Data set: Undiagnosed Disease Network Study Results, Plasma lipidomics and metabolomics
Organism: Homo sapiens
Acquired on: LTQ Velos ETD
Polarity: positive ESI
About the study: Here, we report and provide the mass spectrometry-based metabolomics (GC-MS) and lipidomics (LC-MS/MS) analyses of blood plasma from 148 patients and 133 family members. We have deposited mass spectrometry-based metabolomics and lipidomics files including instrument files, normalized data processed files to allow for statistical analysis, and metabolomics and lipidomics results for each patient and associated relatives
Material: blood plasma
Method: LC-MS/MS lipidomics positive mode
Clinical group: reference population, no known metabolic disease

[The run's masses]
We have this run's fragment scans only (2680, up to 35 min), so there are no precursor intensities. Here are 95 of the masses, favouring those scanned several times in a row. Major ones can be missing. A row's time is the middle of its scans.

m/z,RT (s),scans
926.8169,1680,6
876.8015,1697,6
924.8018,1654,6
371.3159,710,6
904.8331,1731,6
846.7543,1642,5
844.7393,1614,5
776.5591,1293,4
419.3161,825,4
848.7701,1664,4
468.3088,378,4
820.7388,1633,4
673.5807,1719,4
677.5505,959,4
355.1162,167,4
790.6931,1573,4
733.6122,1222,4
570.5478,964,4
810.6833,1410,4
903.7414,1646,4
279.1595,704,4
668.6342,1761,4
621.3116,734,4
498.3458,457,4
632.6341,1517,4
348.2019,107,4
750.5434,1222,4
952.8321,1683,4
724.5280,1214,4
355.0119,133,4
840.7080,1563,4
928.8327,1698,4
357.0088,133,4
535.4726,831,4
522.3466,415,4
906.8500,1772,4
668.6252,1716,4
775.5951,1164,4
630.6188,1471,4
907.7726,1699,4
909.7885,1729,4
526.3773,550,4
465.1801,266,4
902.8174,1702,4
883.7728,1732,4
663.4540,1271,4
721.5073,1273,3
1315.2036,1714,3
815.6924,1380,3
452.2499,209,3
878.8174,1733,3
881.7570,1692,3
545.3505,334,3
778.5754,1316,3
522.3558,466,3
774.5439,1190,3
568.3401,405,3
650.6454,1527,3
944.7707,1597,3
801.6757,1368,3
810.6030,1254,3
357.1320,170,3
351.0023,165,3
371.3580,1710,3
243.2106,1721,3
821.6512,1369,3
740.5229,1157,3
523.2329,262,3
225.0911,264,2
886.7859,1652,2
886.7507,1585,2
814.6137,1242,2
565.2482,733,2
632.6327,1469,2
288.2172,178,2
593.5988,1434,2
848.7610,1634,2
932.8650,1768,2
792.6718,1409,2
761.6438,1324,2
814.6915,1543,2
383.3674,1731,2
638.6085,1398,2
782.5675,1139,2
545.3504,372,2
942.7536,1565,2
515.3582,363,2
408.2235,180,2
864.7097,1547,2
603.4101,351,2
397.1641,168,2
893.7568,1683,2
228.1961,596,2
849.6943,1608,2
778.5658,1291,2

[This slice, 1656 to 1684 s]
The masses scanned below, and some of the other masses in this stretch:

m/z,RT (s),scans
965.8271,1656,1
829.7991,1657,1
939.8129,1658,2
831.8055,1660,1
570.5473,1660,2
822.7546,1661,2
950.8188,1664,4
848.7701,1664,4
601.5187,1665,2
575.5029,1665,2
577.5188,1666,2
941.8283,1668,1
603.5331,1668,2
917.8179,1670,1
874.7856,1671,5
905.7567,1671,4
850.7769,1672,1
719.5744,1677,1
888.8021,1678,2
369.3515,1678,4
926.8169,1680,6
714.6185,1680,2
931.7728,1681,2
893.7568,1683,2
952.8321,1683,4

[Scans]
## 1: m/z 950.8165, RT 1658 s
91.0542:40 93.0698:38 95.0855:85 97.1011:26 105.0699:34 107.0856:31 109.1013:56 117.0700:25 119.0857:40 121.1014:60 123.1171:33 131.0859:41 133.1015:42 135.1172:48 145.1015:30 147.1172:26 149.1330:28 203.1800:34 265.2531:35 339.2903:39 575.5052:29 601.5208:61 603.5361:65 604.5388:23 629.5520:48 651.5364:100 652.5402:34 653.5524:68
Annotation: Level 3: TG 58:7 | C61H104O6 | [M+NH4]+.
Assigned peaks:
91.0542 C7H7+
93.0698 C7H9+
95.0855 C7H11+
97.1011 C7H13+
105.0699 C8H9+
107.0856 C8H11+
109.1013 C8H13+
117.0700 C9H9+
119.0857 C9H11+
121.1014 C9H13+
123.1171 C9H15+
131.0859 C10H11+
133.1015 C10H13+
135.1172 C10H15+
145.1015 C11H13+
147.1172 C11H15+
149.1330 C11H17+
203.1800 C15H23+
265.2531 C18H33O+
339.2903 C21H39O3+
575.5052 C37H67O4+
601.5208 C39H69O4+
603.5361 C39H71O4+
629.5520 C41H73O4+
651.5364 C43H71O4+
653.5524 C43H73O4+

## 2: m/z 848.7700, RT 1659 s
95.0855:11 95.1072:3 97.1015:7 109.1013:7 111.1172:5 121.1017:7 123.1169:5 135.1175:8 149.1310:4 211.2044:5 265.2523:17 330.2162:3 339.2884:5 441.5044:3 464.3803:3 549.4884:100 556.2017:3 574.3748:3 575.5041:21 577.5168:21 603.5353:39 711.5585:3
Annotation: Level 3: TG 50:2 | C53H98O6 | [M+NH4]+.
Assigned peaks:
95.0855 C7H11+
97.1015 C7H13+
109.1013 C8H13+
111.1172 C8H15+
121.1017 C9H13+
123.1169 C9H15+
135.1175 C10H15+
265.2523 C18H33O+
339.2884 C21H39O3+
549.4884 C35H65O4+
575.5041 C37H67O4+
603.5353 C39H71O4+

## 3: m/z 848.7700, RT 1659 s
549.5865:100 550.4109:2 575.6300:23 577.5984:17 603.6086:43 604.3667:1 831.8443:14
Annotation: Tentative composition C53H102NO6+. This scan alone may not settle the call.
Assigned peaks:
603.6086 C41H79O2+

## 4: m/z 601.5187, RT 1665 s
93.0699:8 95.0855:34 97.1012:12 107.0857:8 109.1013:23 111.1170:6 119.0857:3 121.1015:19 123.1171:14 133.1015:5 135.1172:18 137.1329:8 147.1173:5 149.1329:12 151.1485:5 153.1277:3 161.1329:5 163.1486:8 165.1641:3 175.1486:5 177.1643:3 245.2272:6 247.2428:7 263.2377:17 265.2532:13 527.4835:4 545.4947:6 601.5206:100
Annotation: Tentative composition C39H69O4+.
Assigned peaks:
93.0699 C7H9+
95.0855 C7H11+
97.1012 C7H13+
107.0857 C8H11+
109.1013 C8H13+
111.1170 C8H15+
119.0857 C9H11+
121.1015 C9H13+
123.1171 C9H15+
133.1015 C10H13+
135.1172 C10H15+
137.1329 C10H17+
147.1173 C11H15+
149.1329 C11H17+
151.1485 C11H19+
153.1277 C10H17O+
161.1329 C12H17+
163.1486 C12H19+
165.1641 C12H21+
175.1486 C13H19+
177.1643 C13H21+
245.2272 C18H29+
247.2428 C18H31+
263.2377 C18H31O+
265.2532 C18H33O+
527.4835 C36H63O2+ loss of C3H6O2
545.4947 C36H65O3+ loss of C3H4O
601.5206 C39H69O4+ precursor

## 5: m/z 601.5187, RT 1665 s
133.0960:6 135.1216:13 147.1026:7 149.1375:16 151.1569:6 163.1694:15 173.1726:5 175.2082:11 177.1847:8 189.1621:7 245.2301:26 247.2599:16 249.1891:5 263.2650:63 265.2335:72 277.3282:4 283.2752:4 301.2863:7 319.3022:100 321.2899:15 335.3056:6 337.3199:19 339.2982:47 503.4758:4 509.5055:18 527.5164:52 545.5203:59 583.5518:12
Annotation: Tentative composition C39H69O4+.

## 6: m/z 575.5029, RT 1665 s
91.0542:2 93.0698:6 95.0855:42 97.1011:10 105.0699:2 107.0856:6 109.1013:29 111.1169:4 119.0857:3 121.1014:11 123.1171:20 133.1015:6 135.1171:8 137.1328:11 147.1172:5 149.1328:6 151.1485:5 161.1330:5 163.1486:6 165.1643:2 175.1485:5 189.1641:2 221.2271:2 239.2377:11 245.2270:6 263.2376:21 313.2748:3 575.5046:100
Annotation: Composition C37H67O4+; not identified further.
Assigned peaks:
91.0542 C7H7+
93.0698 C7H9+
95.0855 C7H11+
97.1011 C7H13+
105.0699 C8H9+
107.0856 C8H11+
109.1013 C8H13+
111.1169 C8H15+
119.0857 C9H11+
121.1014 C9H13+
123.1171 C9H15+
133.1015 C10H13+
135.1171 C10H15+
137.1328 C10H17+
147.1172 C11H15+
149.1328 C11H17+
151.1485 C11H19+
161.1330 C12H17+
163.1486 C12H19+
165.1643 C12H21+
175.1485 C13H19+
189.1641 C14H21+
221.2271 C16H29+
239.2377 C16H31O+
245.2270 C18H29+
263.2376 C18H31O+
313.2748 C19H37O3+
575.5046 C37H67O4+ precursor

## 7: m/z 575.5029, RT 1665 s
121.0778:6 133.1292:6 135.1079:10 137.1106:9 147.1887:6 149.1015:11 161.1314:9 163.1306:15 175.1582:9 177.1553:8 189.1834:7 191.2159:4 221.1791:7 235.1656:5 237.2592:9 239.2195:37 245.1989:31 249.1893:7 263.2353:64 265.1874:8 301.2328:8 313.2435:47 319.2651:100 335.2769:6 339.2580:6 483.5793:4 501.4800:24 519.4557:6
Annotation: Tentative composition C37H67O4+.

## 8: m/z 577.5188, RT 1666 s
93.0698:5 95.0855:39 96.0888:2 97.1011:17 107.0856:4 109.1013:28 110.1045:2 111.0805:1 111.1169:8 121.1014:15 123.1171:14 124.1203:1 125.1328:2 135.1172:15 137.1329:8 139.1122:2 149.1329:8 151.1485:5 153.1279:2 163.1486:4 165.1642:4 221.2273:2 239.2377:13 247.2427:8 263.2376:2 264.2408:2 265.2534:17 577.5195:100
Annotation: Composition C37H69O4+; not identified further. Likely class: Glycerolipids.
Assigned peaks:
93.0698 C7H9+
95.0855 C7H11+
97.1011 C7H13+
107.0856 C8H11+
109.1013 C8H13+
111.1169 C8H15+
121.1014 C9H13+
123.1171 C9H15+
125.1328 C9H17+
135.1172 C10H15+
137.1329 C10H17+
149.1329 C11H17+
151.1485 C11H19+
153.1279 C10H17O+
163.1486 C12H19+
165.1642 C12H21+
221.2273 C16H29+
239.2377 C16H31O+
247.2427 C18H31+
263.2376 C18H31O+
265.2534 C18H33O+
577.5195 C37H69O4+ precursor

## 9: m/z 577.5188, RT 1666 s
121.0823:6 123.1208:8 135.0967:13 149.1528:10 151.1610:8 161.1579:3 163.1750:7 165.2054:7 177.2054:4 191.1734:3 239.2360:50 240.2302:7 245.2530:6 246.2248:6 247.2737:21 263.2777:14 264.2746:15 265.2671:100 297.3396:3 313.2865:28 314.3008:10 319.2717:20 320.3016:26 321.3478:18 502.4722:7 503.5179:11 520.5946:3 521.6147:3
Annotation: Composition C37H69O4+; not identified further. This scan alone may not settle the call.

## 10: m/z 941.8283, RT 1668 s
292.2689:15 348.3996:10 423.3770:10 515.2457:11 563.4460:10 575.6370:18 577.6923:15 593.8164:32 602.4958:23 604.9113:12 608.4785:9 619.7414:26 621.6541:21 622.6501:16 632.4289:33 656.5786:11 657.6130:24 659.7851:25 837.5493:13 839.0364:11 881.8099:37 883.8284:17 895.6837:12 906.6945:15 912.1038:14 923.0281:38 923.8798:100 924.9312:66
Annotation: Tentative composition C59H109N2O6+. This ion alone may not settle the call.

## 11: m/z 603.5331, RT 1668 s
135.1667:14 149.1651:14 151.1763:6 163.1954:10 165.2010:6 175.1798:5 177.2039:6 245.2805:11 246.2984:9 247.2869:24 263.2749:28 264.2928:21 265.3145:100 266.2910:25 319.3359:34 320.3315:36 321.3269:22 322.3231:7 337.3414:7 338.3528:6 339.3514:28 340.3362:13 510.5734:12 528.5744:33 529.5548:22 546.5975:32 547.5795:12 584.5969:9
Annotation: Tentative composition C39H71O4+. This scan alone may not settle the call.

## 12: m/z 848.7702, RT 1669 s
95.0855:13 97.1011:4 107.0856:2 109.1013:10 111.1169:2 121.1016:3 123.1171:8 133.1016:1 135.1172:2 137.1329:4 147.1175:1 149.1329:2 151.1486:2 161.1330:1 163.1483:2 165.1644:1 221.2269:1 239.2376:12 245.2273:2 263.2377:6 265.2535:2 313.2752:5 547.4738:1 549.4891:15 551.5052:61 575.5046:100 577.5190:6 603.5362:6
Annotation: triacylglycerol; TG 50:2; C53H98O6; [M+NH4]+.
Assigned peaks:
95.0855 C7H11+
97.1011 C7H13+
109.1013 C8H13+
123.1171 C9H15+
137.1329 C10H17+
239.2376 C16H31O+
263.2377 C18H31O+
313.2752 C19H37O3+
549.4891 C35H65O4+
551.5052 C35H67O4+
575.5046 C37H67O4+
577.5190 C37H69O4+
603.5362 C39H71O4+

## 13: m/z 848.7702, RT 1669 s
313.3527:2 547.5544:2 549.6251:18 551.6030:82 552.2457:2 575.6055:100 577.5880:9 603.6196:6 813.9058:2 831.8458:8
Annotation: Composition C53H102NO6+; not identified further. This scan alone may not settle the call.

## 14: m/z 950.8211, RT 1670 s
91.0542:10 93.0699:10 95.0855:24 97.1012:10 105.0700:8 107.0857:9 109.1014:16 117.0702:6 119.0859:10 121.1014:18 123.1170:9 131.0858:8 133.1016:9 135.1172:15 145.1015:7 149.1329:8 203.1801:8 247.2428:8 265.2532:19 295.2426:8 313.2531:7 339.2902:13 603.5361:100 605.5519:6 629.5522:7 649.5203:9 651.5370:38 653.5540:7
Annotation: triacylglycerol; TG 58:7; C61H104O6; [M+NH4]+.
Assigned peaks:
91.0542 C7H7+
93.0699 C7H9+
95.0855 C7H11+
97.1012 C7H13+
105.0700 C8H9+
107.0857 C8H11+
109.1014 C8H13+
117.0702 C9H9+
119.0859 C9H11+
121.1014 C9H13+
123.1170 C9H15+
131.0858 C10H11+
133.1016 C10H13+
135.1172 C10H15+
145.1015 C11H13+
149.1329 C11H17+
203.1801 C15H23+
247.2428 C18H31+
265.2532 C18H33O+
295.2426 C22H31+
313.2531 C22H33O+
339.2902 C21H39O3+
603.5361 C39H71O4+
605.5519 C39H73O4+
629.5522 C41H73O4+
649.5203 C43H69O4+
651.5370 C43H71O4+
653.5540 C43H73O4+

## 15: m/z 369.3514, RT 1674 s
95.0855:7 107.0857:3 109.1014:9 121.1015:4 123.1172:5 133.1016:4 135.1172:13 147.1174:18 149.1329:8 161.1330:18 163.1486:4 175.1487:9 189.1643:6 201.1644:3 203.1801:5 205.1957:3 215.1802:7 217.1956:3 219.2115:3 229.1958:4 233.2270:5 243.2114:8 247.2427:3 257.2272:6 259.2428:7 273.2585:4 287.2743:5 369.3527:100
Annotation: Composition C27H45+; not identified further.
Assigned peaks:
95.0855 C7H11+
107.0857 C8H11+
109.1014 C8H13+
121.1015 C9H13+
123.1172 C9H15+
133.1016 C10H13+
135.1172 C10H15+
147.1174 C11H15+
149.1329 C11H17+
161.1330 C12H17+
163.1486 C12H19+
175.1487 C13H19+
189.1643 C14H21+
201.1644 C15H21+
203.1801 C15H23+
205.1957 C15H25+
215.1802 C16H23+
217.1956 C16H25+
219.2115 C16H27+
229.1958 C17H25+
233.2270 C17H29+
243.2114 C18H27+
247.2427 C18H31+
257.2272 C19H29+
259.2428 C19H31+
273.2585 C20H33+ loss of C7H12
287.2743 C21H35+ loss of C6H10
369.3527 C27H45+ precursor

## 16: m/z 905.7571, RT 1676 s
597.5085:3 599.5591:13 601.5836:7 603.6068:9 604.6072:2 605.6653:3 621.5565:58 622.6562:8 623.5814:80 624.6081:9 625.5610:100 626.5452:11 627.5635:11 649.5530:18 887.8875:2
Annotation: Tentative composition C59H101O6+. This scan alone may not settle the call.

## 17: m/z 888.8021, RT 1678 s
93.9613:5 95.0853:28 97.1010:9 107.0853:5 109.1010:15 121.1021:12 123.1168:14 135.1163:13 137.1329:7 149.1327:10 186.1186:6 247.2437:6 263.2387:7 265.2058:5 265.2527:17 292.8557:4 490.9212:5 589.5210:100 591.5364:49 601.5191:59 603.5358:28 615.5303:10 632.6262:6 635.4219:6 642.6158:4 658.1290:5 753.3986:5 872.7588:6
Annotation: [M+NH4]+ of TG 53:3, C56H102O6 (rule-based lipid annotation). Sum composition; the individual chains are not resolved.
Assigned peaks:
95.0853 C7H11+
97.1010 C7H13+
107.0853 C8H11+
109.1010 C8H13+
121.1021 C9H13+
123.1168 C9H15+
135.1163 C10H15+
137.1329 C10H17+
149.1327 C11H17+
265.2527 C18H33O+
589.5210 C38H69O4+
591.5364 C38H71O4+
601.5191 C39H69O4+
603.5358 C39H71O4+

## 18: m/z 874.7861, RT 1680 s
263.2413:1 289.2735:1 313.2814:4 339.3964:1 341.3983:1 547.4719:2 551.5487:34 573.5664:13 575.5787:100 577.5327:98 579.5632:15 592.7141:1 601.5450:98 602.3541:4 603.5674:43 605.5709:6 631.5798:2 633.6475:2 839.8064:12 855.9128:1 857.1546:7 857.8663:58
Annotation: Tentative composition C55H104NO6+.

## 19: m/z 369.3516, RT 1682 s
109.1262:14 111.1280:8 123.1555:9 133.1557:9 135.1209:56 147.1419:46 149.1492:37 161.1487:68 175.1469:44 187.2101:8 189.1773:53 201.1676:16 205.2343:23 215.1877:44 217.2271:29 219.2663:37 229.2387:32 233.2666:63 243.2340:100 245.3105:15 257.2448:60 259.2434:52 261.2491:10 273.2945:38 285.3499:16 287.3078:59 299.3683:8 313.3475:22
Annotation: Tentative composition C27H45+. This scan alone may not settle the call. Some main peaks are unassigned, so the spectrum may be mixed.

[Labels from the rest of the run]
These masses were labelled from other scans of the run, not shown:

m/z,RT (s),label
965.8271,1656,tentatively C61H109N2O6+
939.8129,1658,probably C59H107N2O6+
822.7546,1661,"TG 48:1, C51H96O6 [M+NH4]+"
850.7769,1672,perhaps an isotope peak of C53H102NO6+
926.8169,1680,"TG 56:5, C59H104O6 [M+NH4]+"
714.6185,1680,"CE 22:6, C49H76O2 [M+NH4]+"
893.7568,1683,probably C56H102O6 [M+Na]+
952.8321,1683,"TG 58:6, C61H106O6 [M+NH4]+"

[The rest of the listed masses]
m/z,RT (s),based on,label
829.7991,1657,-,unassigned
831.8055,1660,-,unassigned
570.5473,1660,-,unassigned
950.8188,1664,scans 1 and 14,"TG 58:7, C61H104O6 [M+NH4]+"
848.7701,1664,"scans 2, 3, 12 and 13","TG 50:2, C53H98O6 [M+NH4]+"
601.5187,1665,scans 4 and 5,tentatively C39H69O4+
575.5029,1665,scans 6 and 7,C37H67O4+
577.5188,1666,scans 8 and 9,C37H69O4+
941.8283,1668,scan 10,tentatively C59H109N2O6+
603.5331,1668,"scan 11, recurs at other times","tentatively C39H71O4+ (perhaps background, or a peak's tail)"
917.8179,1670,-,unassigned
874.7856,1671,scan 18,tentatively C55H104NO6+
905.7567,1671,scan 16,tentatively C59H101O6+
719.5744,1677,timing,probably [M+Na]+ of the molecule that gives 714.6185 (CE 22:6)
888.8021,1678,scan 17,"TG 53:3, C56H102O6 [M+NH4]+"
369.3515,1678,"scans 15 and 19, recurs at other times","C27H45+ (perhaps background, or a peak's tail)"
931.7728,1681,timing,probably [M+Na]+ of the molecule that gives 926.8169 (TG 56:5)

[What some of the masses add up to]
- At 1680 s, 2 masses probably come from one molecule, TG 56:5 (C59H104O6): 926.8169 [M+NH4]+ and 931.7728 [M+Na]+.
- At 1680 s, 2 masses probably come from one molecule, CE 22:6 (C49H76O2): 714.6185 [M+NH4]+ and 719.5744 [M+Na]+.